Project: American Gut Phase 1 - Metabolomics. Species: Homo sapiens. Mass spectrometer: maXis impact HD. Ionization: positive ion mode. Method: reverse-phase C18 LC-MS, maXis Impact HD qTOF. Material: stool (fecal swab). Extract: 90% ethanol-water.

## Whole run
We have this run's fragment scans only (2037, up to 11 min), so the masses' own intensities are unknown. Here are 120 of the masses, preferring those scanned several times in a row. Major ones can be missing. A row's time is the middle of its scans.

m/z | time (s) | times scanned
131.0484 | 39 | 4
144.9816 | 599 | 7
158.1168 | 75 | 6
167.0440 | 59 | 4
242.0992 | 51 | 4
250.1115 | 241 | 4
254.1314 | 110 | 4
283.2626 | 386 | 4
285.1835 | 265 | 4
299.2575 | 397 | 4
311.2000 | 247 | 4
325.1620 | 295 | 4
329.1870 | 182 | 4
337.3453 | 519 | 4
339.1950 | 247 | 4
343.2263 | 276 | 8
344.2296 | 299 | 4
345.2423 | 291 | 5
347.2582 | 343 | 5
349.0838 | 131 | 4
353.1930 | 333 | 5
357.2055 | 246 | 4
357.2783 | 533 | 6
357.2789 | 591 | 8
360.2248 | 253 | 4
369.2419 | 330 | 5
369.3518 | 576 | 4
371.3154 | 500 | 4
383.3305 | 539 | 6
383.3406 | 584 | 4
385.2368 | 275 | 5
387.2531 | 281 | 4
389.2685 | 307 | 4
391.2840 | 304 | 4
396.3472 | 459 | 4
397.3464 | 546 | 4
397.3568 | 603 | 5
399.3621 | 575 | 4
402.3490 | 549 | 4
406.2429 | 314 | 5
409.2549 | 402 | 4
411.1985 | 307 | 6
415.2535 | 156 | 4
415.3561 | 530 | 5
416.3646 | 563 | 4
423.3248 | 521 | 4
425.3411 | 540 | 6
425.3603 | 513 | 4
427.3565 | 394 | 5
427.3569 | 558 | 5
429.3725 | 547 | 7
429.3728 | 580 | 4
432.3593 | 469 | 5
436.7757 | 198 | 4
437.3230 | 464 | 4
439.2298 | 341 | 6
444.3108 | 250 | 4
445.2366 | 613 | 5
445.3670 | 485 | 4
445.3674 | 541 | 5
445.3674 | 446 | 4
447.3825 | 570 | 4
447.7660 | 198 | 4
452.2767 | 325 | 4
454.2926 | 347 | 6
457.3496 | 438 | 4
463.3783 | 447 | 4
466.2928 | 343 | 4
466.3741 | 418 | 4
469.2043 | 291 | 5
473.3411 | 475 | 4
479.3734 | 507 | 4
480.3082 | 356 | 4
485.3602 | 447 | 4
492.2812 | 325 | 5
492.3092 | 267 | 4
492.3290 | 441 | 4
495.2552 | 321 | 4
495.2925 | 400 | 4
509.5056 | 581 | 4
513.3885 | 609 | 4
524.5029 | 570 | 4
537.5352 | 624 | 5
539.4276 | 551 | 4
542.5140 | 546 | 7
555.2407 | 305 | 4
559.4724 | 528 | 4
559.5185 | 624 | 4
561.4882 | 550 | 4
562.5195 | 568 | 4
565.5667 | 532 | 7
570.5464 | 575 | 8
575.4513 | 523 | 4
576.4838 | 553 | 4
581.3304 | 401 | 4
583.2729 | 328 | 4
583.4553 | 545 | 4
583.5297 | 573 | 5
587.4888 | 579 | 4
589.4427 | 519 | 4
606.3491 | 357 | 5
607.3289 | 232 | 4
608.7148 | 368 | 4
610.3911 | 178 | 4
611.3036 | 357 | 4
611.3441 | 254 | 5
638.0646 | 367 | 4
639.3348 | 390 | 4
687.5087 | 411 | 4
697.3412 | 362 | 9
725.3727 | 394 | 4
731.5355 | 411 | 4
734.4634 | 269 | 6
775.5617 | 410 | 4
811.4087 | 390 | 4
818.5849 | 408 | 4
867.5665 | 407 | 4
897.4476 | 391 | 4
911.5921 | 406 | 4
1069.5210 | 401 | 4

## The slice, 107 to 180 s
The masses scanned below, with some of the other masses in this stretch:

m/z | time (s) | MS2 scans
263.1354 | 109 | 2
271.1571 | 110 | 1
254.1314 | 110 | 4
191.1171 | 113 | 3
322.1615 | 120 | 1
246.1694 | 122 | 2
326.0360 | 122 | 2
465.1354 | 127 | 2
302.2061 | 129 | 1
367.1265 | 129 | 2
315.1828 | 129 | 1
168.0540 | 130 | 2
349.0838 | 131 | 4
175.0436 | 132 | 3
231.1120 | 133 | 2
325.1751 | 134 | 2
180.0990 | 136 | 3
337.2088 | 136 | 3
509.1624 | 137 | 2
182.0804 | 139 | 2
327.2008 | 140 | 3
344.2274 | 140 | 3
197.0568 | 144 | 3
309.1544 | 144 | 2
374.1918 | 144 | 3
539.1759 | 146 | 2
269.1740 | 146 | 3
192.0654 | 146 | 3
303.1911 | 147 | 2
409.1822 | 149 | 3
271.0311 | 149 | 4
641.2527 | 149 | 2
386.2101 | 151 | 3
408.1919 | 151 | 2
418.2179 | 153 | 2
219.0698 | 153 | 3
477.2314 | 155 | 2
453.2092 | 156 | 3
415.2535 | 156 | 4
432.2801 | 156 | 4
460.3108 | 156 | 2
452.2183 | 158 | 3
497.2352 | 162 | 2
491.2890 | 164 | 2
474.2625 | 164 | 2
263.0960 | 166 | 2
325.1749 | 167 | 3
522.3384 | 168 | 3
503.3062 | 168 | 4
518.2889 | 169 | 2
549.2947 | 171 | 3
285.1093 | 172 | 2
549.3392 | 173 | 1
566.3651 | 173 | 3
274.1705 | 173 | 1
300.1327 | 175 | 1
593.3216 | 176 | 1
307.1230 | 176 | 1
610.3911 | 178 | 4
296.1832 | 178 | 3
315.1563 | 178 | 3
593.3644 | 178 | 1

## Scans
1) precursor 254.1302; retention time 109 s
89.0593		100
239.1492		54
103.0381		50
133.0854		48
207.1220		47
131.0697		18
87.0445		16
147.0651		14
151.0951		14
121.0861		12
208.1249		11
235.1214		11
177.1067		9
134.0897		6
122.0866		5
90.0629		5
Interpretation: No confident match or formula.

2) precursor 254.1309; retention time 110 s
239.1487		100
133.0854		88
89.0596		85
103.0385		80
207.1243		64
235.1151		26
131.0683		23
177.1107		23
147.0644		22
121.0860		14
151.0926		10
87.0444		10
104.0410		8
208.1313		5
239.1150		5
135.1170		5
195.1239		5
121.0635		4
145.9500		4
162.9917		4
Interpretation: No annotation.

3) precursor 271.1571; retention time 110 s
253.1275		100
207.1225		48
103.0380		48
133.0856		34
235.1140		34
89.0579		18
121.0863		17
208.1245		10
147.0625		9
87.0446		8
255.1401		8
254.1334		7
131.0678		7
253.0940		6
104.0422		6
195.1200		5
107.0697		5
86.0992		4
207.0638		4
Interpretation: Low-mass fragments fit 121.0863 C5H13O3+.

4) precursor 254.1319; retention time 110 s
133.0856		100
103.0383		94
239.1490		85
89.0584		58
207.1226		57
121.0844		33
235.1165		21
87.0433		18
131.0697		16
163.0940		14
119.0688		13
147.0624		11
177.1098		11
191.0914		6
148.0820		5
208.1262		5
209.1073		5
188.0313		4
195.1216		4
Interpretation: Low-mass fragments fit 119.0688 C5H11O3+, 89.0584 C4H9O2+. Possible markers: 89.0584 (polyethylene glycol unit).

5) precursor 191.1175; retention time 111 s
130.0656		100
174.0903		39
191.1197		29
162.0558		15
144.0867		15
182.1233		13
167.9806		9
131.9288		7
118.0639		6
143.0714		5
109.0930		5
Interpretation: [M+H]+ of C11H14N2O; best candidate, uncertain: Tryptophanol, NC(CO)Cc1c[nH]c2ccccc12. Class: Indoles and derivatives.
Candidates for C11H14N2O [M+H]+, with the chance of each: Tryptophanol, NC(CO)Cc1c[nH]c2ccccc12: 58% | other: 42%

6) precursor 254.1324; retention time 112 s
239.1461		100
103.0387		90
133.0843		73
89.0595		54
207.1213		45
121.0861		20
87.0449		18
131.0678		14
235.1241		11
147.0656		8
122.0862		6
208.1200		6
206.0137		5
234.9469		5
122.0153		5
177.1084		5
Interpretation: Low-mass fragments fit 103.0387 C4H7O3+.

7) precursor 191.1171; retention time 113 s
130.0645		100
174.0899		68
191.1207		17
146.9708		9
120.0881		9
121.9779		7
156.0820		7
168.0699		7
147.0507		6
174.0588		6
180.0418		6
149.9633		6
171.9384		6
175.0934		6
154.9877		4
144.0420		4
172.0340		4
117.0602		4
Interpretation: Likely formula C11H14N2O ([M+H]+, ion C11H15N2O+). Class: Indoles and derivatives.

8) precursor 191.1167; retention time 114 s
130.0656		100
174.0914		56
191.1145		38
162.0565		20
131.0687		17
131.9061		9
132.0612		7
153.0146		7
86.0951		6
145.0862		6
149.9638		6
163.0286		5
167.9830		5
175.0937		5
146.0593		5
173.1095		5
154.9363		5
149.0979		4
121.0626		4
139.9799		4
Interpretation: [M+H]+ of C11H14N2O; best candidate, uncertain: Tryptophanol, NC(CO)Cc1c[nH]c2ccccc12. Class: Indoles and derivatives. This scan alone may not settle the call.
Candidates for C11H14N2O [M+H]+, with the chance of each: Tryptophanol, NC(CO)Cc1c[nH]c2ccccc12: 55% | other: 45%

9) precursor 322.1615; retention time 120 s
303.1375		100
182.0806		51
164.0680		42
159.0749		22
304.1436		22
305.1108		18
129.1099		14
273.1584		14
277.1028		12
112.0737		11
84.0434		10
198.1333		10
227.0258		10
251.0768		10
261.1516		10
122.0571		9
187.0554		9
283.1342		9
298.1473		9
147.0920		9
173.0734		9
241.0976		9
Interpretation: Neutral losses: C2H7N to 277.1028. Low-mass fragments fit 159.0749 C6H11N2O3+, 84.0434 C4H6NO+.

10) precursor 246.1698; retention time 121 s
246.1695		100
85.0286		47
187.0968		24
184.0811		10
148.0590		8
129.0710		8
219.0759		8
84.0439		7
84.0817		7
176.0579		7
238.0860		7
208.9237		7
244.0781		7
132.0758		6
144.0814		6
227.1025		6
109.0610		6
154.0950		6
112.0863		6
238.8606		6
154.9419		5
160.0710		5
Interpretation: Best ion formula, uncertain: C12H24NO4+.

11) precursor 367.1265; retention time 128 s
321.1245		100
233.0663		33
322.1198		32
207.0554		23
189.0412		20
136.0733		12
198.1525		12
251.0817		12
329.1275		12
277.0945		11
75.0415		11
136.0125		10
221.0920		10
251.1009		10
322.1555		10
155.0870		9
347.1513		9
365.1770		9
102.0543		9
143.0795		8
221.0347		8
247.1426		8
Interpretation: Best ion formula, uncertain: C18H18F3N2O3+. This scan alone may not settle the call.

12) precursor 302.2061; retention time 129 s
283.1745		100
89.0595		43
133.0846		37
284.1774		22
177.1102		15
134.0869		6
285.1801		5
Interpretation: Likely magnesium adduct ion: MgC16H31O2Na+.

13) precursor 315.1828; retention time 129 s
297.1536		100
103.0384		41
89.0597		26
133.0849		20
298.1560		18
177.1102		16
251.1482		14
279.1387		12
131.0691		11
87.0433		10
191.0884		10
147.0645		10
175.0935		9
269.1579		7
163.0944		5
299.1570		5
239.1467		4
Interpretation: Likely magnesium adduct ion: MgC15H31O3S+.

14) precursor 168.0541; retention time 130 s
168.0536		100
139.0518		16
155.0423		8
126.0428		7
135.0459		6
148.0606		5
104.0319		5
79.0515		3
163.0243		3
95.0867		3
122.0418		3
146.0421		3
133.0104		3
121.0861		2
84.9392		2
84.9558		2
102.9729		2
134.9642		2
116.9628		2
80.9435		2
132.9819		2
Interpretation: Neutral losses: C2H2O to 126.0428. Low-mass fragments fit 121.0861 C5H13O3+.

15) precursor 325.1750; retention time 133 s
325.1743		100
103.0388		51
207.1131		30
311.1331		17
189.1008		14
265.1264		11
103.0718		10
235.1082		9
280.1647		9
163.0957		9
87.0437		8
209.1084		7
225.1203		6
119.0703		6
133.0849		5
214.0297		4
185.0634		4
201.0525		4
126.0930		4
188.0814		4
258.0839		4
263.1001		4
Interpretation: Likely formula C16H24N2O5 ([M+H]+, ion C16H25N2O5+). This scan alone may not settle the call.

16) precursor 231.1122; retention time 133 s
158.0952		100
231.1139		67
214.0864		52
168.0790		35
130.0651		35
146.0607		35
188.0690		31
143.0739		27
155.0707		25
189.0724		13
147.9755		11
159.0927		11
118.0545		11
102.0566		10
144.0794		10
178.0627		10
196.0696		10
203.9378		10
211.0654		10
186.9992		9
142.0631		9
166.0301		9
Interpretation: Low-mass fragments fit 158.0952 C11H12N+, 130.0651 C9H8N+. Possible markers: 130.0651 (indole methylene).

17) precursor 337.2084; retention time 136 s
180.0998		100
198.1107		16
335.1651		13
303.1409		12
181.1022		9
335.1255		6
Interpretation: Fragment formulas: 198.1107 C10H16NO3+, 180.0998 C8H15NNaO2+. Best ion formula, uncertain: C16H30N2NaO4+.

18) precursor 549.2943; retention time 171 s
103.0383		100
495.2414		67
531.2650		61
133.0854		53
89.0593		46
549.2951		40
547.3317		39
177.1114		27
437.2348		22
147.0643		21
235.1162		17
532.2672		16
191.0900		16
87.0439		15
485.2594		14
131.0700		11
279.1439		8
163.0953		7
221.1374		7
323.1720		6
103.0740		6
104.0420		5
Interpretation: Low-mass fragments fit 131.0700 C6H11O3+, 103.0383 C4H7O3+, 89.0593 C4H9O2+, 87.0439 C4H7O2+. Possible markers: 89.0593 (polyethylene glycol unit).

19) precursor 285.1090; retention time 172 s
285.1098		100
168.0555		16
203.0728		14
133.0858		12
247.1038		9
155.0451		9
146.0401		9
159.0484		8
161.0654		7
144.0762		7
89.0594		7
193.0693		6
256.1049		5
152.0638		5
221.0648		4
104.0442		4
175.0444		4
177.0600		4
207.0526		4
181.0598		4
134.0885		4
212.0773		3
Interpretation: Best ion formula, uncertain: C15H18NaO4+. This scan alone may not settle the call.

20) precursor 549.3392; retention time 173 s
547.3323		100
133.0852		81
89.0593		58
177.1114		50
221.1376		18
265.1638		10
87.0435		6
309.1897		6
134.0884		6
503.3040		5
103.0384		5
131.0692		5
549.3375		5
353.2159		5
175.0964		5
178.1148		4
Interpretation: Low-mass fragments fit 103.0384 C4H7O3+, 89.0593 C4H9O2+, 87.0435 C4H7O2+. Possible markers: 89.0593 (polyethylene glycol unit).

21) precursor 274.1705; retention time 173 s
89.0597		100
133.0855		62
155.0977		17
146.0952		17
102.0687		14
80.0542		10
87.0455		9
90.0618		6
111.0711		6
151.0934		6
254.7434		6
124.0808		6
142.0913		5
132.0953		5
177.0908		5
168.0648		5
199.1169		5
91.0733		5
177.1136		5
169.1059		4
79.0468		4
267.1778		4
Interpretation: No confident match or formula.

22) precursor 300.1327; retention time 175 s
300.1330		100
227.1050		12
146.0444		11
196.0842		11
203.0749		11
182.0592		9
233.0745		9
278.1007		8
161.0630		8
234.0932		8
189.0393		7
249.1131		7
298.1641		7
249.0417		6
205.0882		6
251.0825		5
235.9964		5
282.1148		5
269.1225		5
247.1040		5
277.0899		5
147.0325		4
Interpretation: Best ion formula, uncertain: C11H19ClN7O+. This scan alone may not settle the call.

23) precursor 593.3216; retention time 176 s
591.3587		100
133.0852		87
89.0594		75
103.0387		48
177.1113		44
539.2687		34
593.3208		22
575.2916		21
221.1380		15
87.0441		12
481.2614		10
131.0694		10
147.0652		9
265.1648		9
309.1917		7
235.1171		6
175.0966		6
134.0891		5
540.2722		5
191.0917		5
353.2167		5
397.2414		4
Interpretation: Low-mass fragments fit 103.0387 C4H7O3+, 89.0594 C4H9O2+, 87.0441 C4H7O2+. Possible markers: 89.0594 (polyethylene glycol unit).

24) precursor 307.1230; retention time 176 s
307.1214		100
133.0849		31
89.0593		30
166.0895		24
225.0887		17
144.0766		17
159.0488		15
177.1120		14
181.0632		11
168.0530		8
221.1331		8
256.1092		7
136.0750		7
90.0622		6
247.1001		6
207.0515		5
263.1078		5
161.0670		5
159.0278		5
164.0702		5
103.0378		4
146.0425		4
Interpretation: Neutral losses: C2H4O2 to 247.1001. Low-mass fragments fit 103.0378 C4H7O3+, 89.0593 C4H9O2+. Possible markers: 89.0593 (polyethylene glycol unit).

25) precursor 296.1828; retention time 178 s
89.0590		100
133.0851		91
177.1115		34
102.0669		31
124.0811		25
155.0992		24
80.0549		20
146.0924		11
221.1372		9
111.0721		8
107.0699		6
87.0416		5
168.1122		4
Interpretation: Low-mass fragments fit 107.0699 C4H11O3+, 89.0590 C4H9O2+. Possible markers: 89.0590 (polyethylene glycol unit).

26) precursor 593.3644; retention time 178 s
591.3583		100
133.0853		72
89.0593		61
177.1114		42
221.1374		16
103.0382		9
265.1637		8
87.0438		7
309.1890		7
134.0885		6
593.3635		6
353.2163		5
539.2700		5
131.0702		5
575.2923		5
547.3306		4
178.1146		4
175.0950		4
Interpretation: Low-mass fragments fit 103.0382 C4H7O3+, 89.0593 C4H9O2+, 87.0438 C4H7O2+. Possible markers: 89.0593 (polyethylene glycol unit).

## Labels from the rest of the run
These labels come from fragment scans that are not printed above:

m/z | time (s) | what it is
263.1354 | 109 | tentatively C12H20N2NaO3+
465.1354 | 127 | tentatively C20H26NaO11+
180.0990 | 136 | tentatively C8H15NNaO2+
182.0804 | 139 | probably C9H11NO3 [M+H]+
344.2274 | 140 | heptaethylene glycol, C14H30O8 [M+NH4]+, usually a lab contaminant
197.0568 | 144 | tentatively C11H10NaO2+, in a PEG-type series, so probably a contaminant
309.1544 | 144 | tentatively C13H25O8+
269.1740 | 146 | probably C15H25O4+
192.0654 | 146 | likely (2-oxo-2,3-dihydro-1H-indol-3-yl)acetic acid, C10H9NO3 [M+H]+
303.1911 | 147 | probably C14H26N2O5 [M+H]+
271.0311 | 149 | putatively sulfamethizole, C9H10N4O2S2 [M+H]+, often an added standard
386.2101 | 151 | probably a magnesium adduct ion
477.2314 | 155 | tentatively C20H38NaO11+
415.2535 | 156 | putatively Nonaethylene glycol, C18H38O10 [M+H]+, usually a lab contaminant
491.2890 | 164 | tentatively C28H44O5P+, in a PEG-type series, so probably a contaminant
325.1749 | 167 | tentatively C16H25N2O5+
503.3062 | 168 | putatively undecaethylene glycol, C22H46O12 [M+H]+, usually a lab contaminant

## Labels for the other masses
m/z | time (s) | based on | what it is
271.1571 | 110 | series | likely a PEG-type polymer or detergent, one of a series 44.026 Da apart in neutral mass
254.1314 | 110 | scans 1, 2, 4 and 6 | unknown
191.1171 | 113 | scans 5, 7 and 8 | tentatively Tryptophanol, C11H14N2O [M+H]+
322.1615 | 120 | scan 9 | unknown
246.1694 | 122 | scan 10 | tentatively C12H24NO4+
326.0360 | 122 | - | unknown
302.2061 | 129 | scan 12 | probably a magnesium adduct ion
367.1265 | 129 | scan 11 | tentatively C18H18F3N2O3+
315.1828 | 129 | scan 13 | probably a magnesium adduct ion, in a PEG-type series, so probably a contaminant
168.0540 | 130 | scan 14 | unknown
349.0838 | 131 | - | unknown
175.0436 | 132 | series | likely a PEG-type polymer or detergent, one of a series 44.026 Da apart in neutral mass
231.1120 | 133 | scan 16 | unknown
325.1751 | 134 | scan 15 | probably C16H24N2O5 [M+H]+
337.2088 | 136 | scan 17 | tentatively C16H30N2NaO4+
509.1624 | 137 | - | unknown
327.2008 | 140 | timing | probably [M+H]+ of the molecule that gives 344.2274 (heptaethylene glycol), usually a lab contaminant
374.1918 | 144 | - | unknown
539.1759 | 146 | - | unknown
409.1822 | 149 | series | likely a PEG-type polymer or detergent, one of a series 44.026 Da apart in neutral mass
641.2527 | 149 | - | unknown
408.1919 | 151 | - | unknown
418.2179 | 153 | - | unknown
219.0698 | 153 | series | likely a PEG-type polymer or detergent, one of a series 44.026 Da apart in neutral mass
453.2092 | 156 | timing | probably [M+K]+ of the molecule that gives 415.2535 (putatively Nonaethylene glycol), usually a lab contaminant
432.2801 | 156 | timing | probably [M+NH4]+ of the molecule that gives 415.2535 (putatively Nonaethylene glycol), usually a lab contaminant
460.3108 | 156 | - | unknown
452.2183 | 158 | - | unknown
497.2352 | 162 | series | likely a PEG-type polymer or detergent, one of a series 44.026 Da apart in neutral mass
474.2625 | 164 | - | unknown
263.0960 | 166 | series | likely a PEG-type polymer or detergent, one of a series 44.026 Da apart in neutral mass
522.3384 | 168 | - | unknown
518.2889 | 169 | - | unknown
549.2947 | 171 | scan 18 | unknown
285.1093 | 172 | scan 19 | tentatively C15H18NaO4+, in a PEG-type series, so probably a contaminant
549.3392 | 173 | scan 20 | unknown
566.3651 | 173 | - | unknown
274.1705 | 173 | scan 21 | unknown
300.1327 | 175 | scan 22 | tentatively C11H19ClN7O+
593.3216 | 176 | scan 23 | unknown
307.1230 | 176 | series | likely a PEG-type polymer or detergent, one of a series 44.026 Da apart in neutral mass
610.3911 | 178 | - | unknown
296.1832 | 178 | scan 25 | unknown
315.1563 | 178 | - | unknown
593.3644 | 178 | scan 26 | unknown

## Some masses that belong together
- At 140 s, 2 masses probably come from one molecule, heptaethylene glycol (C14H30O8), usually a lab contaminant: 344.2274 [M+NH4]+ and 327.2008 [M+H]+.
- At 156 s, 3 masses probably come from one molecule, putatively Nonaethylene glycol (C18H38O10), usually a lab contaminant: 415.2535 [M+H]+, 432.2801 [M+NH4]+ and 453.2092 [M+K]+.